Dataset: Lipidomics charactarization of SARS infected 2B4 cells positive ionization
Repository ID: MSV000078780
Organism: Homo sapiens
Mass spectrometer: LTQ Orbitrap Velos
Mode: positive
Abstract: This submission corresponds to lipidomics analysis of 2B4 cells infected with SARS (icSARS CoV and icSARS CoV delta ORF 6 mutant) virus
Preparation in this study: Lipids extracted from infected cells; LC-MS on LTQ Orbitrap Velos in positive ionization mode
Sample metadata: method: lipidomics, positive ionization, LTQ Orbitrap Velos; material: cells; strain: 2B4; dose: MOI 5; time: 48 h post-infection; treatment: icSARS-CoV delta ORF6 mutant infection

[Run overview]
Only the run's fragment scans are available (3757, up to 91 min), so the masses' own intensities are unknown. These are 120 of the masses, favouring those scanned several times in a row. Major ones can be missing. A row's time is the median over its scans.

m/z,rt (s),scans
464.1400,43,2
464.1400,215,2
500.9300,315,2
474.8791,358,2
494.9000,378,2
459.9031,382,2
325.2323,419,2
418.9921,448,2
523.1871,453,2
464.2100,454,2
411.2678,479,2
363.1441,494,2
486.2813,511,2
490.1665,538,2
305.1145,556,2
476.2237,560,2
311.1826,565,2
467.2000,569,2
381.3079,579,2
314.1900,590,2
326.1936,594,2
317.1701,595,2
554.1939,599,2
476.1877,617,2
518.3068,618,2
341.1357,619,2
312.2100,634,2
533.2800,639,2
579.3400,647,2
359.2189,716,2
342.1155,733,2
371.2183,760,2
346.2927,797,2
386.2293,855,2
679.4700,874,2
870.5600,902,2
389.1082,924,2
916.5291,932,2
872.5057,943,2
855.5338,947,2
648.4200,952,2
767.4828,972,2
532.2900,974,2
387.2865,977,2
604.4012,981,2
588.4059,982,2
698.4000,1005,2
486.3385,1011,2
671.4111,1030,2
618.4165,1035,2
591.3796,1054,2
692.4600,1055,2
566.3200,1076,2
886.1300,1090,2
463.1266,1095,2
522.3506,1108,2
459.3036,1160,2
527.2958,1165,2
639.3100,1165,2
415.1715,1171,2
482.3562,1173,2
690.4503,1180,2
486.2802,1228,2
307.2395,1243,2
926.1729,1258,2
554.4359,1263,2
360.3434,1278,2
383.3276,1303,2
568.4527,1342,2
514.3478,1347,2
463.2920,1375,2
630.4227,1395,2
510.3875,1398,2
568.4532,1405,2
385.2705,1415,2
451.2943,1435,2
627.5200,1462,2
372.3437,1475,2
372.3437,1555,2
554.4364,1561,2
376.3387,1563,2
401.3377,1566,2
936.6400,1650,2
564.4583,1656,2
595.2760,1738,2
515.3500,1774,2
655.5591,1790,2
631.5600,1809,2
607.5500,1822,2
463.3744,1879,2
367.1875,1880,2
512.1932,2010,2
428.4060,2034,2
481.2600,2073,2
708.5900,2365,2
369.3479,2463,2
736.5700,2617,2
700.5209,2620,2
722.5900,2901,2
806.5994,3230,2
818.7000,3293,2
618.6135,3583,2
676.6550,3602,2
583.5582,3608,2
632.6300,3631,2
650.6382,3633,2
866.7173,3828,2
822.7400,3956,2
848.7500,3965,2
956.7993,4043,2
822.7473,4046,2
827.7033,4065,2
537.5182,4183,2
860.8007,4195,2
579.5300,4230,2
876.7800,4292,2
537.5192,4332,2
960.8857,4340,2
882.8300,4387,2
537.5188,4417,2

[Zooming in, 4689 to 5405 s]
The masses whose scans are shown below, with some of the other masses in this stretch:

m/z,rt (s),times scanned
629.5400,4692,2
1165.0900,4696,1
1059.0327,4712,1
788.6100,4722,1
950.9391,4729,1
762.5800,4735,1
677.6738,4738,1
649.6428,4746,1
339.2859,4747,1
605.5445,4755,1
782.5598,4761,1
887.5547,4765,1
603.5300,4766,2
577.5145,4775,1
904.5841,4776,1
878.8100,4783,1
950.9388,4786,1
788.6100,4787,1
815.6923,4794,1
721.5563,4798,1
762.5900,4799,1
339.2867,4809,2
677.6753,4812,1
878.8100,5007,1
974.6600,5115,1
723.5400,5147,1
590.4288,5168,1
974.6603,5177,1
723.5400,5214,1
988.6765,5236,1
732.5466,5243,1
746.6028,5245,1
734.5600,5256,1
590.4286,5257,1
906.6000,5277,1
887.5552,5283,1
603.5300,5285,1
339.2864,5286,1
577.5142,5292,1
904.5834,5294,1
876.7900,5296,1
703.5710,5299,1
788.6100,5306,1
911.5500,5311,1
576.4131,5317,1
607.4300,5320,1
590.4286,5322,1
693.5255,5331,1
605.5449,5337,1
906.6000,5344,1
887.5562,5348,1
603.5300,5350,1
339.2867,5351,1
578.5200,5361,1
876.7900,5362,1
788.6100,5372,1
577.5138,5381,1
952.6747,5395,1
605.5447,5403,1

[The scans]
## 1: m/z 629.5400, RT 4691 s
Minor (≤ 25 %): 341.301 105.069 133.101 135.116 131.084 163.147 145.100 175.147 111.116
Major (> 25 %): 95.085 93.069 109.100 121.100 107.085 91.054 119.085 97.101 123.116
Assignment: Small ions: 121.100 C9H13+, 109.100 C8H13+, 107.085 C8H11+, 95.085 C7H11+, 93.069 C7H9+. No confident formula. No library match.

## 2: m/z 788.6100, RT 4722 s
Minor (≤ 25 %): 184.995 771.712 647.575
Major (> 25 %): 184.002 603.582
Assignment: Best ion formula, uncertain: C44H87NO8P+.

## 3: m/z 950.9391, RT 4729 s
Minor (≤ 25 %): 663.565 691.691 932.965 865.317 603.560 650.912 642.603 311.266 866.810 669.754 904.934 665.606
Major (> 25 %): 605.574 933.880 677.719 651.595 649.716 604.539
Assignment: Mass differences fit CH2O2 to 904.934. Assigned ions: 904.934 C60H122NO3+, 691.691 C46H91O3+, 649.716 C45H93O+. Best ion formula, uncertain: C61H124NO5+. Some main peaks are unassigned, so the spectrum may be mixed.

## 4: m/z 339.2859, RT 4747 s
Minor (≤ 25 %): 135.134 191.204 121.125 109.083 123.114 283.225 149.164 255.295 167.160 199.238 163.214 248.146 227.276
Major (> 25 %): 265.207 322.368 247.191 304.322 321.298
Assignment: Composition C21H39O3+; not identified further. This scan alone may not settle the call. Some main peaks are unassigned, so the spectrum may be mixed.

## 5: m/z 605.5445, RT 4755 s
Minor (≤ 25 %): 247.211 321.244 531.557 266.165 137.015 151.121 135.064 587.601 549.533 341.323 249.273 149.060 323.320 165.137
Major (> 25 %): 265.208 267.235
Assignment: Composition C39H73O4+; not identified further. This scan alone may not settle the call.

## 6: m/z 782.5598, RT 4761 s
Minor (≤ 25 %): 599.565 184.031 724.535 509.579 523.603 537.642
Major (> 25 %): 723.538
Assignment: Composition C42H82NNaO8P+; not identified further. This scan alone may not settle the call.

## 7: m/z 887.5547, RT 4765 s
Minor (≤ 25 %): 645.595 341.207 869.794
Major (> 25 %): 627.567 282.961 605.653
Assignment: Ion C45H85NaO13P+, likely [M+Na]+ of C45H85O13P; structure open. Likely class: Glycerophospholipids. This scan alone may not settle the call.

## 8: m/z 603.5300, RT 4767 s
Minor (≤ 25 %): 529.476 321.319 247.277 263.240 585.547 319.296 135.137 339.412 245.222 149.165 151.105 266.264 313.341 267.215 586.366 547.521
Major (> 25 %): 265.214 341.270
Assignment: Best ion formula, uncertain: C39H71O4+.

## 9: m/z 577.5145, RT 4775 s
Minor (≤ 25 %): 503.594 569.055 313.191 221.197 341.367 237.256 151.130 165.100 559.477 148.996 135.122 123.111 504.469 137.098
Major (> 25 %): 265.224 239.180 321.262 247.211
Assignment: Composition C37H69O4+; not identified further. This scan alone may not settle the call.

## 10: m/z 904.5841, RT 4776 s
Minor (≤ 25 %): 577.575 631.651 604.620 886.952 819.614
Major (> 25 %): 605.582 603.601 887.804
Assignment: Best ion formula, uncertain: C47H87NO13P+. This scan alone may not settle the call.

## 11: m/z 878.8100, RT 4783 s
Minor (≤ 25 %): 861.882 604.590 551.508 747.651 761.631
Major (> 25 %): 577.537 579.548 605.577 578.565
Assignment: Composition C55H108NO6+; not identified further. This scan alone may not settle the call.

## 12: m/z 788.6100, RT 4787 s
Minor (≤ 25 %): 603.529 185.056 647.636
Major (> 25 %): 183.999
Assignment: A weak lead: PC 36:1, C44H86NO8P, [M+H]+. This scan alone may not settle the call.

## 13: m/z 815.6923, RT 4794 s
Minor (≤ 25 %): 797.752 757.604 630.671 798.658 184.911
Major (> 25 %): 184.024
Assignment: Best ion formula, uncertain: C47H96N2O6P+. This scan alone may not settle the call.

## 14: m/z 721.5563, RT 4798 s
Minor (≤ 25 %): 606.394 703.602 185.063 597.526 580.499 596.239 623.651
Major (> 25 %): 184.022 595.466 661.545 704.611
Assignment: Best ion formula, uncertain: C42H78N2O5P+. This scan alone may not settle the call.

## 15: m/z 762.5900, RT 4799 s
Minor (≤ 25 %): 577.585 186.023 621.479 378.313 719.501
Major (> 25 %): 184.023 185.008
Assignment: Best ion formula, uncertain: C42H85NO8P+. This scan alone may not settle the call.

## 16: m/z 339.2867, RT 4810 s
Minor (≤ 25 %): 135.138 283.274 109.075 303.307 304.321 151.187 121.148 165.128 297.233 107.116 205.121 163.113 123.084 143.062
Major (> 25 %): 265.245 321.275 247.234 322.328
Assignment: Ion C21H39O3+, likely [M+H]+ of C21H38O3; structure open. Some main peaks are unassigned, so the spectrum may be mixed.

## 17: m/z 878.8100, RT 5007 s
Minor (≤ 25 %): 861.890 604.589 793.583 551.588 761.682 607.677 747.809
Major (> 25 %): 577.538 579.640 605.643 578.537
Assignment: Composition C55H108NO6+; not identified further. Likely class: Glycerolipids.

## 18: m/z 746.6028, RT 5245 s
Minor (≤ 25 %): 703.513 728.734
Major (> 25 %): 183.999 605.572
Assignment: Ranked ion formulas (unconfirmed): C42H85NO7P+, score 0.11. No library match.

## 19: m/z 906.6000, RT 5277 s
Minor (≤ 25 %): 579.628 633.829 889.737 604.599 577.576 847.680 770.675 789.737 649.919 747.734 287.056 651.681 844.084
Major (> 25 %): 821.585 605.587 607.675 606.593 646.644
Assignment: Best ion formula, uncertain: C47H89NO13P+. Another ion of the same compound would help confirm this.

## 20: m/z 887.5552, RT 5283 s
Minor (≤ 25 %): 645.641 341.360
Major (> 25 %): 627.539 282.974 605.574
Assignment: Best ion formula, uncertain: C47H84O13P+. This scan alone may not settle the call.

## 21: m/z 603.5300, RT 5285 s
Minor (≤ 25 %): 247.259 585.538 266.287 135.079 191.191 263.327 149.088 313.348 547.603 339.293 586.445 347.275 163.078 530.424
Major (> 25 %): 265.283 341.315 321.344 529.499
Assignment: Best ion formula, uncertain: C39H71O4+.

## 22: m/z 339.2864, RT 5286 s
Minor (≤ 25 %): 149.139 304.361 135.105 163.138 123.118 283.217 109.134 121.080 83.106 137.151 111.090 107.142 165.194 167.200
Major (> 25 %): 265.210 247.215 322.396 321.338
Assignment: Best ion formula, uncertain: C21H39O3+. This scan alone may not settle the call. Some main peaks are unassigned, so the spectrum may be mixed.

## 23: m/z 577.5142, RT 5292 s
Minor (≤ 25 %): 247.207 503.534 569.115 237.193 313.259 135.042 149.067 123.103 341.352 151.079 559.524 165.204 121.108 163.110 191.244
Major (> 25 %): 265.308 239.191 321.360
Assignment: Composition C37H69O4+; not identified further. This scan alone may not settle the call.

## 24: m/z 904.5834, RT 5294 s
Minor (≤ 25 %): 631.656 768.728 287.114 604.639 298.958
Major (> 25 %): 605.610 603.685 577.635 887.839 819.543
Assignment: A weak lead: PI 38:4, C47H83O13P, [M+NH4]+.

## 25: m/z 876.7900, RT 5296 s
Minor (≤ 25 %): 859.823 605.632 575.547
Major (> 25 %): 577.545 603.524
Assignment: Best ion formula, uncertain: C55H106NO6+. This scan alone may not settle the call.

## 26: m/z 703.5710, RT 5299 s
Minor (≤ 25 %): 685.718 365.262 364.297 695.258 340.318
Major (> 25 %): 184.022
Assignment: Ranked ion formulas (unconfirmed): C39H80N2O6P+, score 0.08. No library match.

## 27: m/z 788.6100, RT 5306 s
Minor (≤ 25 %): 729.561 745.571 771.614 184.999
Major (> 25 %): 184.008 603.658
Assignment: Assigned ions: 745.571 C42H82O8P+, 184.999 C7H6O4P+. Best ion formula, uncertain: C44H87NO8P+.

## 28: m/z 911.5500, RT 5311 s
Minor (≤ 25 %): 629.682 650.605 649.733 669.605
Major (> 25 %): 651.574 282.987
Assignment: Best ion formula, uncertain: C49H82O13P+. What was isolated is the M+2 isotope of that ion.

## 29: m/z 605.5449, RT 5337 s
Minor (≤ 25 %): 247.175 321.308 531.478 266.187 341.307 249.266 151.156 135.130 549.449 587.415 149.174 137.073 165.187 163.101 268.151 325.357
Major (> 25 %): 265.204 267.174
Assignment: Composition C39H73O4+; not identified further. This scan alone may not settle the call.

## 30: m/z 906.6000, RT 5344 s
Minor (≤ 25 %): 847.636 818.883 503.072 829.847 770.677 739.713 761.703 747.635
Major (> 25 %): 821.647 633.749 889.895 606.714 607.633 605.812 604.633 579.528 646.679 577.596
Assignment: Best ion formula, uncertain: C47H89NO13P+. Another ion of the same compound would help confirm this. Some main peaks are unassigned, so the spectrum may be mixed.

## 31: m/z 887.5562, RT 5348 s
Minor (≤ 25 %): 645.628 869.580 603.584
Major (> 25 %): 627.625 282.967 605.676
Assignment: A weak lead: PI 36:1, C45H85O13P, [M+Na]+. This scan alone may not settle the call.

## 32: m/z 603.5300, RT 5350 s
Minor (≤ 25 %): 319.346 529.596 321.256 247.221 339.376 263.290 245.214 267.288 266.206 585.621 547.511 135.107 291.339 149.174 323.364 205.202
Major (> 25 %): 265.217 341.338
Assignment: Assigned product ions: 341.338 C22H45O2+, 323.364 C23H47+, 321.256 C24H33+. Best ion formula, uncertain: C39H71O4+.

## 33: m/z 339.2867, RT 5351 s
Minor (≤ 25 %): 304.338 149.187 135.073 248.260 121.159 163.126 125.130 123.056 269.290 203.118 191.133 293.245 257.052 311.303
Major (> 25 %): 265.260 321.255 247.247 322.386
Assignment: Composition C21H39O3+; not identified further. This scan alone may not settle the call. Some main peaks are unassigned, so the spectrum may be mixed.

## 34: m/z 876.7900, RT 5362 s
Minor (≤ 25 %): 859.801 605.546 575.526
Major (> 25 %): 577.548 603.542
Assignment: Best ion formula, uncertain: C55H106NO6+. This scan alone may not settle the call.

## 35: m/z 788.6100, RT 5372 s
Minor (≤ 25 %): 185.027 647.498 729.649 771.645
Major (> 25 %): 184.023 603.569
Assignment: A weak lead: PC 36:1, C44H86NO8P, [M+H]+. This scan alone may not settle the call.

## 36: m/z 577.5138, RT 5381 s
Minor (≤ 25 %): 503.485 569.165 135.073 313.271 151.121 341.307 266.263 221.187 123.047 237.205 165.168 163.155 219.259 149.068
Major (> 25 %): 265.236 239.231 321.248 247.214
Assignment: Composition C37H69O4+; not identified further. This scan alone may not settle the call.

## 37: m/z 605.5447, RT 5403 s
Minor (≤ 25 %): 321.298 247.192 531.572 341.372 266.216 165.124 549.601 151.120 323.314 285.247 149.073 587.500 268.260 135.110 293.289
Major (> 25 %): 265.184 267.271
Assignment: Composition C39H73O4+; not identified further. This scan alone may not settle the call.

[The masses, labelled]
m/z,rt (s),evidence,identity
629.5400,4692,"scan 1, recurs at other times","no label (perhaps background, or a peak's tail)"
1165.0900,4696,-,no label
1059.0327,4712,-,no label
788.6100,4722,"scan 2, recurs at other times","tentatively C44H87NO8P+ (perhaps background, or a peak's tail)"
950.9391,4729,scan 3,tentatively C61H124NO5+ (the spectrum may be mixed)
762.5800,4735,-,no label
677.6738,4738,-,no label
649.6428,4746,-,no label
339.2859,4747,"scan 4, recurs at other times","probably C21H39O3+ (the spectrum may be mixed) (perhaps background, or a peak's tail)"
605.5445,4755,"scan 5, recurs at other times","probably C39H73O4+ (perhaps background, or a peak's tail)"
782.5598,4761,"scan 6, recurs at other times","probably C42H82NNaO8P+ (perhaps background, or a peak's tail)"
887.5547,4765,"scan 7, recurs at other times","probably C45H85O13P [M+Na]+ (perhaps background, or a peak's tail)"
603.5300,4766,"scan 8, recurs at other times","tentatively C39H71O4+ (perhaps background, or a peak's tail)"
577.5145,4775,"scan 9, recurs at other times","probably C37H69O4+ (perhaps background, or a peak's tail)"
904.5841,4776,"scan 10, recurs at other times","tentatively C47H87NO13P+ (perhaps background, or a peak's tail)"
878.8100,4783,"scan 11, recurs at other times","probably C55H108NO6+ (perhaps background, or a peak's tail)"
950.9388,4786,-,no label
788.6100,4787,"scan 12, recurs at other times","tentatively PC 36:1, C44H86NO8P [M+H]+ (perhaps background, or a peak's tail)"
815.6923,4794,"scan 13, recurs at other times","tentatively C47H96N2O6P+ (perhaps background, or a peak's tail)"
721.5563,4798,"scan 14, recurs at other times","tentatively C42H78N2O5P+ (perhaps background, or a peak's tail)"
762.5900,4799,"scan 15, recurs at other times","tentatively C42H85NO8P+ (perhaps background, or a peak's tail)"
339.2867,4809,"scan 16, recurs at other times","probably C21H38O3 [M+H]+ (the spectrum may be mixed) (perhaps background, or a peak's tail)"
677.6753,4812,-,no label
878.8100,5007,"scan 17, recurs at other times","C55H108NO6+ (perhaps background, or a peak's tail)"
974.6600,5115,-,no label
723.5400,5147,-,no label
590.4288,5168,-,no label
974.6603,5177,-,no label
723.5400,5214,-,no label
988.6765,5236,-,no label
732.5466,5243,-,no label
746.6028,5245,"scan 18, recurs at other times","no label (perhaps background, or a peak's tail)"
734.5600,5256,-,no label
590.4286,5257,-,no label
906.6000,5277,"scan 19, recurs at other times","tentatively C47H89NO13P+ (perhaps background, or a peak's tail)"
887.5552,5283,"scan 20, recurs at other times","tentatively C47H84O13P+ (perhaps background, or a peak's tail)"
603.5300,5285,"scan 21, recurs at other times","tentatively C39H71O4+ (perhaps background, or a peak's tail)"
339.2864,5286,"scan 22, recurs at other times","tentatively C21H39O3+ (the spectrum may be mixed) (perhaps background, or a peak's tail)"
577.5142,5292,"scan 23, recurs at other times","probably C37H69O4+ (perhaps background, or a peak's tail)"
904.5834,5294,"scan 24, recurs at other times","tentatively PI 38:4, C47H83O13P [M+NH4]+ (perhaps background, or a peak's tail)"
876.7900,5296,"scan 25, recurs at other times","tentatively C55H106NO6+ (perhaps background, or a peak's tail)"
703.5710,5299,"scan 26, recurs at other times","no label (perhaps background, or a peak's tail)"
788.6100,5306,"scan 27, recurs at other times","tentatively C44H87NO8P+ (perhaps background, or a peak's tail)"
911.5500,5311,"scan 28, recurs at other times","perhaps an isotope peak of C49H82O13P+ (perhaps background, or a peak's tail)"
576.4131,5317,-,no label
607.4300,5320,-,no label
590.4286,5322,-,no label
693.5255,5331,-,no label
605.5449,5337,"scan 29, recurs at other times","probably C39H73O4+ (perhaps background, or a peak's tail)"
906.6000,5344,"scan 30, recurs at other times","tentatively C47H89NO13P+ (the spectrum may be mixed) (perhaps background, or a peak's tail)"
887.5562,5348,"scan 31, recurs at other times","tentatively PI 36:1, C45H85O13P [M+Na]+ (perhaps background, or a peak's tail)"
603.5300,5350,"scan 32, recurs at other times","tentatively C39H71O4+ (perhaps background, or a peak's tail)"
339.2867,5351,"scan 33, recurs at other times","probably C21H39O3+ (the spectrum may be mixed) (perhaps background, or a peak's tail)"
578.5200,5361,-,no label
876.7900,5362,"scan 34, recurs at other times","tentatively C55H106NO6+ (perhaps background, or a peak's tail)"
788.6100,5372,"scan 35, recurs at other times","tentatively PC 36:1, C44H86NO8P [M+H]+ (perhaps background, or a peak's tail)"
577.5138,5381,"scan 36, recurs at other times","probably C37H69O4+ (perhaps background, or a peak's tail)"
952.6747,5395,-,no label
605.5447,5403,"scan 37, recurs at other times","probably C39H73O4+ (perhaps background, or a peak's tail)"